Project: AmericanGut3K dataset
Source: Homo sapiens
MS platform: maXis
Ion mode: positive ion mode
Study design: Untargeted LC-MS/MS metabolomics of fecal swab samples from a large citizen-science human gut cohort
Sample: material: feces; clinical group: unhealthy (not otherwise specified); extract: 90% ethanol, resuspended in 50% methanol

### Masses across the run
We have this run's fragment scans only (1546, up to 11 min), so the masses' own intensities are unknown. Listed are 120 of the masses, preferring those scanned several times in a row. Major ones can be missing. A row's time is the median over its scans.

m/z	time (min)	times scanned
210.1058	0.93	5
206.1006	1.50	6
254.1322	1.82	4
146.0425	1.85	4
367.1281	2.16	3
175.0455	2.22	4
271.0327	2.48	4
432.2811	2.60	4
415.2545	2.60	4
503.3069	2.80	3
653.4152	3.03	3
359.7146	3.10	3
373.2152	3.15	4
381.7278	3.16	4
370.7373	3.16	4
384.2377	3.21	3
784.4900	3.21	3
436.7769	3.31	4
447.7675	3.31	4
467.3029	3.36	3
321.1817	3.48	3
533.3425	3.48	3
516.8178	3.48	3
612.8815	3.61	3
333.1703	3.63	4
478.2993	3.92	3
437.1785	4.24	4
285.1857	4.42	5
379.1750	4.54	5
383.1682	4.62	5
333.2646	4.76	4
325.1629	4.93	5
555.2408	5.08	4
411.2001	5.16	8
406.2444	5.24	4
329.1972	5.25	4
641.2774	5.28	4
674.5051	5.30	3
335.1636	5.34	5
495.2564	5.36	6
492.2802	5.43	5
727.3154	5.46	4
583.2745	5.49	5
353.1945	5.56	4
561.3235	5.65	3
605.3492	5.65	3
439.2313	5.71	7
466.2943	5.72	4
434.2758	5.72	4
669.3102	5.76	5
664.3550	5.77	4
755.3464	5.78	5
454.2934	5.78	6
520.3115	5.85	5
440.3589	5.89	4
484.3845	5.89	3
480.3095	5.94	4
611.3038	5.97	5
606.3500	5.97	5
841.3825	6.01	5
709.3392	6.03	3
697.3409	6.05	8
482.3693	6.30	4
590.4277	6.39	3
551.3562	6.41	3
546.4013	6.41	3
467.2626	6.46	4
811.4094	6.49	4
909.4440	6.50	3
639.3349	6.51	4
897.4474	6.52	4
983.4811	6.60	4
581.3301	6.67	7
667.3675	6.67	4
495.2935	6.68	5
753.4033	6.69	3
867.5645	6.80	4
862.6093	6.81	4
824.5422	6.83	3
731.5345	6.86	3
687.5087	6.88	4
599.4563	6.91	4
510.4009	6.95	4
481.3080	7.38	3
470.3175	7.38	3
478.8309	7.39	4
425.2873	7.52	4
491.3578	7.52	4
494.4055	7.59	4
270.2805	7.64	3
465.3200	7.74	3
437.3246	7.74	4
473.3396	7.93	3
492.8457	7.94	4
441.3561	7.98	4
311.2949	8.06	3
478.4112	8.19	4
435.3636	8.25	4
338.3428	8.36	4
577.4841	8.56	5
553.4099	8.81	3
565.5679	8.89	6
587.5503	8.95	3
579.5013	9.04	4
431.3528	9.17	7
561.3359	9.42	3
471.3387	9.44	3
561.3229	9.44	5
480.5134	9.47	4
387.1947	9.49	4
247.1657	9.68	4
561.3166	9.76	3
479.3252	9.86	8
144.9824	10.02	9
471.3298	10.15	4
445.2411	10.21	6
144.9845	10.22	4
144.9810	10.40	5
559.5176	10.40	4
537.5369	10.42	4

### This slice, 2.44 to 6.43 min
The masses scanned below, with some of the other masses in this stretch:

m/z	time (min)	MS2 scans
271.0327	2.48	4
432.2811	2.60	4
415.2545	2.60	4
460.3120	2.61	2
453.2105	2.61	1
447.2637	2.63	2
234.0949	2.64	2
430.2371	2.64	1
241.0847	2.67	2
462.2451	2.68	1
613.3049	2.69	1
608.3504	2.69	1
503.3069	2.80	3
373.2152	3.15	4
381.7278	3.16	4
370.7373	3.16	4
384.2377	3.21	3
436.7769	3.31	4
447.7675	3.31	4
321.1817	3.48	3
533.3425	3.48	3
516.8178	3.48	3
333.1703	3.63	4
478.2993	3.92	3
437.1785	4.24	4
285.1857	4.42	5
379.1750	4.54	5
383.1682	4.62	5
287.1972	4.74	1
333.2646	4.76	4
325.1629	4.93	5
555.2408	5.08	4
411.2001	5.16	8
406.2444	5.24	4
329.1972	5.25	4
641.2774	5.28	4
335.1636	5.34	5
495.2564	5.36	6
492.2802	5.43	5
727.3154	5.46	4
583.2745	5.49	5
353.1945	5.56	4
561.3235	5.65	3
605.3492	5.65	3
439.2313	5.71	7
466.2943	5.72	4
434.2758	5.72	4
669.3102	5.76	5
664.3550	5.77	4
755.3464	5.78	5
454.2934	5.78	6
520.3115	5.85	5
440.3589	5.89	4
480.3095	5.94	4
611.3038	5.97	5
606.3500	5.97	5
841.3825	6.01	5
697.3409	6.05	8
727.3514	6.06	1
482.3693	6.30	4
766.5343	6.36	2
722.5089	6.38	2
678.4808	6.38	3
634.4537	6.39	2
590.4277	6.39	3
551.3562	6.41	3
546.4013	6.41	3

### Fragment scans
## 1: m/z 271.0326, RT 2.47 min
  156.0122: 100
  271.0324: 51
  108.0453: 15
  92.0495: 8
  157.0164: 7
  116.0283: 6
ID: Assigned product ions: 116.0283 C3H6N3S+, 92.0495 C6H6N+. C9H10N4O2S2, seen as [M+H]+. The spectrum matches sulfamethizole, Cc1nnc(NS(=O)(=O)c2ccc(N)cc2)s1 (MSI level 2). (Benzenoids / Benzene and substituted derivatives)

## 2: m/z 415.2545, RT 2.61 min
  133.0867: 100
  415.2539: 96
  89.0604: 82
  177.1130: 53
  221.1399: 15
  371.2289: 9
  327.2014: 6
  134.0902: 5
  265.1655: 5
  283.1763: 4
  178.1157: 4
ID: Fragment formulas: 371.2289 C16H35O9+, 327.2014 C14H31O8+, 265.1655 C12H25O6+, 89.0604 C4H9O2+. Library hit: Nonaethylene glycol; C18H38O10; [M+H]+; OCCOCCOCCOCCOCCOCCOCCOCCOCCO. Class: Organic oxygen compounds / Organooxygen compounds.

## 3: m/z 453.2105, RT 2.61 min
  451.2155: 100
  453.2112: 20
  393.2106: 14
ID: Elutes with scan 2, and together they fit one molecule, C18H38O10, as [M+H]+ there and [M+K]+ here. That would make the ion C18H38KO10+.

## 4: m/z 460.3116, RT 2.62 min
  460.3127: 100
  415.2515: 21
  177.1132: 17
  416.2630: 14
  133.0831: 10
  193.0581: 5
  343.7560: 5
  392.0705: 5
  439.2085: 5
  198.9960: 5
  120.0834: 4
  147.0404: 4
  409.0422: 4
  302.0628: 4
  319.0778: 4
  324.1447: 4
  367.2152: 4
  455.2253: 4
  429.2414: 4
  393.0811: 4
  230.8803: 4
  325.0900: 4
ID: Best ion formula, uncertain: C20H46NO10+. A better scan would help confirm this.

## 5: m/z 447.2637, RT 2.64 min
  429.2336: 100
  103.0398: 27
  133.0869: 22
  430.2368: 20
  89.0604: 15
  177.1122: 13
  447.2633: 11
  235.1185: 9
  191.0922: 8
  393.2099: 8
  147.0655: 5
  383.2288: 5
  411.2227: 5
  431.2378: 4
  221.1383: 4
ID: Fragments with one fitting formula: 103.0398 C4H7O3+, 89.0604 C4H9O2+.

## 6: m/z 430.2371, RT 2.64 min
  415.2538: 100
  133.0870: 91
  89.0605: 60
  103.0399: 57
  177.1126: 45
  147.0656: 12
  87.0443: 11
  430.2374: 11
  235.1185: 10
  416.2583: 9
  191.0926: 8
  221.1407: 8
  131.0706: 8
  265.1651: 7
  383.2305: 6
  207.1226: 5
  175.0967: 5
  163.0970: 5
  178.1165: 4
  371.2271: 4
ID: Fragments with one fitting formula: 131.0706 C6H11O3+, 89.0605 C4H9O2+, 87.0443 C4H7O2+. Commonly read as 89.0605 (polyethylene glycol unit), though other structures fit.

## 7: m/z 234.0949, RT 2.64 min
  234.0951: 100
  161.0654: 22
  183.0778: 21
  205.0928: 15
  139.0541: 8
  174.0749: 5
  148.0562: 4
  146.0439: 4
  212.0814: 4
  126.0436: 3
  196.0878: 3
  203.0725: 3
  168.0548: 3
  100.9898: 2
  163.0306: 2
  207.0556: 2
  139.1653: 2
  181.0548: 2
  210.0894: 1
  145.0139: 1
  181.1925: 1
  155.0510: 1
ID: No annotation.

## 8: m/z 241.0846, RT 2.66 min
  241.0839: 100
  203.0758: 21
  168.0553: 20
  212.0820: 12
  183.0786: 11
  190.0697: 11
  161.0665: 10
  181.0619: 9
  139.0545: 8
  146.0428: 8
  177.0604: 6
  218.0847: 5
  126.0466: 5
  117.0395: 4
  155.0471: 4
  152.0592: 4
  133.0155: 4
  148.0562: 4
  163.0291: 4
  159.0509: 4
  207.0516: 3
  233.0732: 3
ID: No annotation.

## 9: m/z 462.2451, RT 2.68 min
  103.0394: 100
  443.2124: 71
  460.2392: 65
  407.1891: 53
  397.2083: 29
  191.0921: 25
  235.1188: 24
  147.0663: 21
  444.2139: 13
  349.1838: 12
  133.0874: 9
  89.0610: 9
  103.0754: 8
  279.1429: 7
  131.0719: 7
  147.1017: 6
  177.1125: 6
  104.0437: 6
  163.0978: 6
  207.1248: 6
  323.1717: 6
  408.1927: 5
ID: Fragments with one fitting formula: 147.1017 C7H15O3+, 103.0754 C5H11O2+, 103.0394 C4H7O3+.

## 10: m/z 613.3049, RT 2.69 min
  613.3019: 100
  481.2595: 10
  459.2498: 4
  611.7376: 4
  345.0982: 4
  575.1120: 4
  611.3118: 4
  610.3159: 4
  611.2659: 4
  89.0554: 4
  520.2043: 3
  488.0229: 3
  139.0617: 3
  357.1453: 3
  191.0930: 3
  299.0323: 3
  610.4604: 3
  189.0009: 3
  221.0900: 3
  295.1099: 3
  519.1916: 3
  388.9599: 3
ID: Best ion formula, uncertain: C25H50NaO15+. This ion alone may not settle the call.

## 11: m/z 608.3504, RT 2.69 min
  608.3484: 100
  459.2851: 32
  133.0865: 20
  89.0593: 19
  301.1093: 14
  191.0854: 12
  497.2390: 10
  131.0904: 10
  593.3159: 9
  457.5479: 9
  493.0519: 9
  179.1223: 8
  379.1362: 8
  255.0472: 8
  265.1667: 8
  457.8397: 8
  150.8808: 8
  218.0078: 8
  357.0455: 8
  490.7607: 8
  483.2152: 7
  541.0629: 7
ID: Best ion formula, uncertain: C25H54NO15+. A better scan would help confirm this.

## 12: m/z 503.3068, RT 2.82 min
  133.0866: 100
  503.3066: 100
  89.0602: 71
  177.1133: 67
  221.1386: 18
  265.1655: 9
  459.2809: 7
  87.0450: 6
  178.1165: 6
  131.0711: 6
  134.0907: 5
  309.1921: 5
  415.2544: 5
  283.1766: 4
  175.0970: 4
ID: Fragments: 265.1655 C12H25O6+, 221.1386 C10H21O5+, 89.0602 C4H9O2+. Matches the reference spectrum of undecaethylene glycol. Formula C22H46O12, ion [M+H]+, structure OCCOCCOCCOCCOCCOCCOCCOCCOCCOCCOCCO. Class: Organic oxygen compounds / Organooxygen compounds.

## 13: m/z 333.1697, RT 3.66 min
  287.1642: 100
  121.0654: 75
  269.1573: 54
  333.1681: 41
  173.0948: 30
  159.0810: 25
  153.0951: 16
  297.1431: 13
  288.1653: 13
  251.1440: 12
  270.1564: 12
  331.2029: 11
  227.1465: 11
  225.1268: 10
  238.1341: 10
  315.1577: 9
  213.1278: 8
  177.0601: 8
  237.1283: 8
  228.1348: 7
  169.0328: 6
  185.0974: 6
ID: Assigned ions: 287.1642 C18H23O3+, 251.1440 C18H19O+, 225.1268 C16H17O+, 173.0948 C12H13O+, 159.0810 C11H11O+, 121.0654 C8H9O+. Likely formula C19H24O5 ([M+H]+, ion C19H25O5+). (p = 0.95)

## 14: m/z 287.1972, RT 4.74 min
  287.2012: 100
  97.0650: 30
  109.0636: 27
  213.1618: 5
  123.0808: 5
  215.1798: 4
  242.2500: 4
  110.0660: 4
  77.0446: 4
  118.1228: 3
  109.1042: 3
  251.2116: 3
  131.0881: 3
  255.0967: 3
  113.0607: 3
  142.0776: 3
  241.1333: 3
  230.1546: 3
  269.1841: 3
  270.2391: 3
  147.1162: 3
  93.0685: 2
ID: Ranked ion formulas (unconfirmed): C14H27N2O4+ 0.35. Fragments with one fitting formula: 147.1162 C11H15+, 123.0808 C8H11O+, 118.1228 C6H16NO+, 97.0650 C6H9O+.

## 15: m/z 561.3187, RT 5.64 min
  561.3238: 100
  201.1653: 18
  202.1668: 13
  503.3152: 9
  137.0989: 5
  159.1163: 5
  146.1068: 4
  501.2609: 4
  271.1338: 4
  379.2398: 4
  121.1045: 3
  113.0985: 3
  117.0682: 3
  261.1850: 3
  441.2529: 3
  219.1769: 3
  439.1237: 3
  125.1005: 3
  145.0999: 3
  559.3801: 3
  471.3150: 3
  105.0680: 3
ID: Fragments with one fitting formula: 159.1163 C12H15+.

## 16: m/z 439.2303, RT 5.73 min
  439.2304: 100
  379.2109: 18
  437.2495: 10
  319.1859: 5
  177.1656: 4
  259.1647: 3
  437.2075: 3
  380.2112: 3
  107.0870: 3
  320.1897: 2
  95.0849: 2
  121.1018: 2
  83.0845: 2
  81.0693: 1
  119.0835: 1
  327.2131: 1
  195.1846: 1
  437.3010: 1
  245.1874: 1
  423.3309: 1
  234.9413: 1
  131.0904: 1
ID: Assigned product ions: 379.2109 C21H31O6+, 319.1859 C17H28NaO4+, 259.1647 C15H24NaO2+, 95.0849 C7H11+. Likely formula C21H36O8 ([M+Na]+, ion C21H36NaO8+). (p = 0.94) Likely class: Carboxylic acids and derivatives.

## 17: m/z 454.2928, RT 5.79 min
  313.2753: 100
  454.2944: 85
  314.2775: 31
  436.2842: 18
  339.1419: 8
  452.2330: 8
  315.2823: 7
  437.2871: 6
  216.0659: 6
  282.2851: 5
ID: [M+H]+ of LPE 16:0, C21H44NO7P (rule-based lipid annotation).

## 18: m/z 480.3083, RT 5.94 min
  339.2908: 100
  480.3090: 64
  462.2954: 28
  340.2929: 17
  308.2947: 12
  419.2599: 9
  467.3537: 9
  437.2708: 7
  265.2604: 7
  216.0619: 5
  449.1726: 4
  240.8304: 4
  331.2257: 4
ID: Assigned product ions: 462.2954 C23H45NO6P+, 339.2908 C21H39O3+, 308.2947 C20H38NO+, 216.0619 C5H15NO6P+. [M+H]+ of LPE 18:1, C23H46NO7P (rule-based lipid annotation).

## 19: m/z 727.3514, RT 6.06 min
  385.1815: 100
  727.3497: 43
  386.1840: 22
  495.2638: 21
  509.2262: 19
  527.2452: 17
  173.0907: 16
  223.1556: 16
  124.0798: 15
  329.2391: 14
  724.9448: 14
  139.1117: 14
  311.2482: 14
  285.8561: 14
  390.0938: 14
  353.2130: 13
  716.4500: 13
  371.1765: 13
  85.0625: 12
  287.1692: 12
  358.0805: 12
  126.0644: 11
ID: Formula only (level 4): C39H44F2N8O4, [M+H]+.

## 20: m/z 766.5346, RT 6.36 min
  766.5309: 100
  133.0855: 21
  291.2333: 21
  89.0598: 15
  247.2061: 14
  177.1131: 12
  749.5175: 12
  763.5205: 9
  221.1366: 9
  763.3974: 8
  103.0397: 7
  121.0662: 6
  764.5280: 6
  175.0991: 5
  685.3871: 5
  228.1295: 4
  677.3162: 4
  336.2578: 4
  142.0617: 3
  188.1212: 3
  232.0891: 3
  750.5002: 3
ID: Assigned product ions: 247.2061 C17H27O+, 221.1366 C10H21O5+, 103.0397 C4H7O3+, 89.0598 C4H9O2+. Best ion formula, uncertain: C39H76NO13+.

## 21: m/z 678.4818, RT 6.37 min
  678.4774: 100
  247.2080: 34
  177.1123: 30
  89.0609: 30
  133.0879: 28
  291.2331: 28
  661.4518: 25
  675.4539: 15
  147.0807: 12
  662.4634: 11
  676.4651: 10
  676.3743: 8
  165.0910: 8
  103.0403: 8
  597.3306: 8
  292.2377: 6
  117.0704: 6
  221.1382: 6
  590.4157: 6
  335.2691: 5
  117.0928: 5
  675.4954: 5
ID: Ion formula C35H68NO11+; adduct and structure open. A better scan would help confirm this.

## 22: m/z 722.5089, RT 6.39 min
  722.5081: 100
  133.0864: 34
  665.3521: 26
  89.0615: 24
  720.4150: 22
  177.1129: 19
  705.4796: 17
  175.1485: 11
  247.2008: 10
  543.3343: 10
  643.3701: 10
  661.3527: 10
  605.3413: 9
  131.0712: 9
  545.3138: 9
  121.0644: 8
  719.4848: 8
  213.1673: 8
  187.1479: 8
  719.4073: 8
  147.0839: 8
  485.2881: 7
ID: Ion formula C37H72NO12+; adduct and structure open. A better scan would help confirm this.

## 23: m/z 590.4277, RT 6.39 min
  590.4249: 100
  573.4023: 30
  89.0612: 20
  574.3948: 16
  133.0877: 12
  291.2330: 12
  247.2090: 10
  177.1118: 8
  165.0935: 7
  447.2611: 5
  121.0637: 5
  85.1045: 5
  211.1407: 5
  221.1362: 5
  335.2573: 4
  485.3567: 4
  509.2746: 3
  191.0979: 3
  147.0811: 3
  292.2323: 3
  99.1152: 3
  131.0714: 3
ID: Ion formula C31H60NO9+; adduct and structure open. A better scan would help confirm this.

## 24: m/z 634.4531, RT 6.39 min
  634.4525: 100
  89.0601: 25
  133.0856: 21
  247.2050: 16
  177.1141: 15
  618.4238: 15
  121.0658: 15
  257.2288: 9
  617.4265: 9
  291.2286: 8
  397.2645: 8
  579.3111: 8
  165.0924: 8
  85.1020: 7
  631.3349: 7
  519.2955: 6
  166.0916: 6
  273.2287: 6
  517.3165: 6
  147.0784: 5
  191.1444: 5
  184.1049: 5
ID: Fragments: 247.2050 C17H27O+, 89.0601 C4H9O2+. Ion formula C33H64NO10+; adduct and structure open. (p = 1.00)

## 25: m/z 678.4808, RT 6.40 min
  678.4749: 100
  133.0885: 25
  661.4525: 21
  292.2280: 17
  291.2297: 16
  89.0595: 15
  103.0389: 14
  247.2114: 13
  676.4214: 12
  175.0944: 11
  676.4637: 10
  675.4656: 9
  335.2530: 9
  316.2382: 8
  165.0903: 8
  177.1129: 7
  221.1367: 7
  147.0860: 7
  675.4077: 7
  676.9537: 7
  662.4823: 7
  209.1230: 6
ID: Best ion formula, uncertain: C35H68NO11+.

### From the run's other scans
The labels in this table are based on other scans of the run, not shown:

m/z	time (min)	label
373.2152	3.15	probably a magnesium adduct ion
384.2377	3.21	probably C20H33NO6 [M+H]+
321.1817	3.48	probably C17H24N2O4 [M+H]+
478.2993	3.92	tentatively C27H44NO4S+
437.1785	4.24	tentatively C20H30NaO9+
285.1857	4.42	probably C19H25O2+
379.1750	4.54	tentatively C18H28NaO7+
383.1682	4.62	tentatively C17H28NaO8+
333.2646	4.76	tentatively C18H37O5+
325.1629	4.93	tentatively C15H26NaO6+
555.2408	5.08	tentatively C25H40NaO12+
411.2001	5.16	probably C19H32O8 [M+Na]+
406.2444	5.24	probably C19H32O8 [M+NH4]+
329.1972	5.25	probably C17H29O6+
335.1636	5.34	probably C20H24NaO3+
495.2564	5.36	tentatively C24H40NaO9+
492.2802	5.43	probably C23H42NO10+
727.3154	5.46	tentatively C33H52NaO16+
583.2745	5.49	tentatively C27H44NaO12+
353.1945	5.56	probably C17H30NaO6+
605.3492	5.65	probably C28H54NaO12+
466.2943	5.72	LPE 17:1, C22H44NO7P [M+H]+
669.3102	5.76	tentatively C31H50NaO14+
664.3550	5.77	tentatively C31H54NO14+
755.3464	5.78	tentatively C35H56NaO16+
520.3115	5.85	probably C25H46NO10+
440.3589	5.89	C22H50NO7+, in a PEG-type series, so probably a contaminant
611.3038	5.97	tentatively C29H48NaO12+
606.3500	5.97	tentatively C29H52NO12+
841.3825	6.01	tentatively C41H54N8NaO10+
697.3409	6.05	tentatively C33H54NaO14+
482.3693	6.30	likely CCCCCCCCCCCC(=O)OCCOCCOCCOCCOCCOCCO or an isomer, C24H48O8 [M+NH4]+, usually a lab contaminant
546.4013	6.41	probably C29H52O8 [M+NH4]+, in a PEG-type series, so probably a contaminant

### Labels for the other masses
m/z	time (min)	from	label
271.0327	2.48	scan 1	putatively sulfamethizole, C9H10N4O2S2 [M+H]+, often an added standard
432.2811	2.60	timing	probably [M+NH4]+ of the molecule that gives 415.2545 (putatively Nonaethylene glycol), usually a lab contaminant
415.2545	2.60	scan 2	putatively Nonaethylene glycol, C18H38O10 [M+H]+, usually a lab contaminant
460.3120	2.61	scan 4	tentatively C20H46NO10+
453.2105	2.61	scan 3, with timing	probably [M+K]+ of the molecule that gives 415.2545 (putatively Nonaethylene glycol), usually a lab contaminant
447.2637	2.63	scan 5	unknown
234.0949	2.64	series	probably a PEG-type polymer or detergent, in a series with steps of C2H4O
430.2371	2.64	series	probably a PEG-type polymer or detergent, in a series with steps of C2H4O
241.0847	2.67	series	probably a PEG-type polymer or detergent, in a series with steps of C2H4O
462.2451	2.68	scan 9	unknown
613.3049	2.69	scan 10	tentatively C25H50NaO15+
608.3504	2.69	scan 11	tentatively C25H54NO15+
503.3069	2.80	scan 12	putatively undecaethylene glycol, C22H46O12 [M+H]+, usually a lab contaminant
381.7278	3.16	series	probably a PEG-type polymer or detergent, in a series with steps of C2H4O
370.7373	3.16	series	probably a PEG-type polymer or detergent, in a series with steps of C2H4O
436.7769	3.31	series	probably a PEG-type polymer or detergent, in a series with steps of C2H4O
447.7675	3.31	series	probably a PEG-type polymer or detergent, in a series with steps of C2H4O
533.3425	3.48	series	probably a PEG-type polymer or detergent, in a series with steps of C2H4O
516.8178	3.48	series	probably a PEG-type polymer or detergent, in a series with steps of C2H4O
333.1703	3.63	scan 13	probably C19H24O5 [M+H]+
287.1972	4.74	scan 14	unknown
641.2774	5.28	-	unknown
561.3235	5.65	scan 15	unknown
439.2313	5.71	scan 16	probably C21H36O8 [M+Na]+
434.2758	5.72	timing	probably [M+NH4]+ of the molecule that gives 439.2313 (C21H36O8)
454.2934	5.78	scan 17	LPE 16:0, C21H44NO7P [M+H]+
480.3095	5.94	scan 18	LPE 18:1, C23H46NO7P [M+H]+
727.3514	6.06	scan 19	probably C39H44F2N8O4 [M+H]+
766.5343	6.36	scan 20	tentatively C39H76NO13+, in a PEG-type series, so probably a contaminant
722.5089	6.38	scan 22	probably C37H72NO12+, in a PEG-type series, so probably a contaminant
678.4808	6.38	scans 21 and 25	probably C35H68NO11+, in a PEG-type series, so probably a contaminant
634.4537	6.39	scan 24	C33H64NO10+, in a PEG-type series, so probably a contaminant
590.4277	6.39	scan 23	probably C31H60NO9+, in a PEG-type series, so probably a contaminant
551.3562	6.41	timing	probably [M+Na]+ of the molecule that gives 546.4013 (C29H52O8), in a PEG-type series, so probably a contaminant

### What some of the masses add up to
- At 2.60 min, 3 masses probably come from one molecule, putatively Nonaethylene glycol (C18H38O10), usually a lab contaminant: 415.2545 [M+H]+, 432.2811 [M+NH4]+ and 453.2105 [M+K]+.
- At 5.71 min, 2 masses probably come from one molecule, C21H36O8: 439.2313 [M+Na]+ and 434.2758 [M+NH4]+.
- At 6.41 min, 2 masses probably come from one molecule, C29H52O8, in a PEG-type series, so probably a contaminant: 546.4013 [M+NH4]+ and 551.3562 [M+Na]+.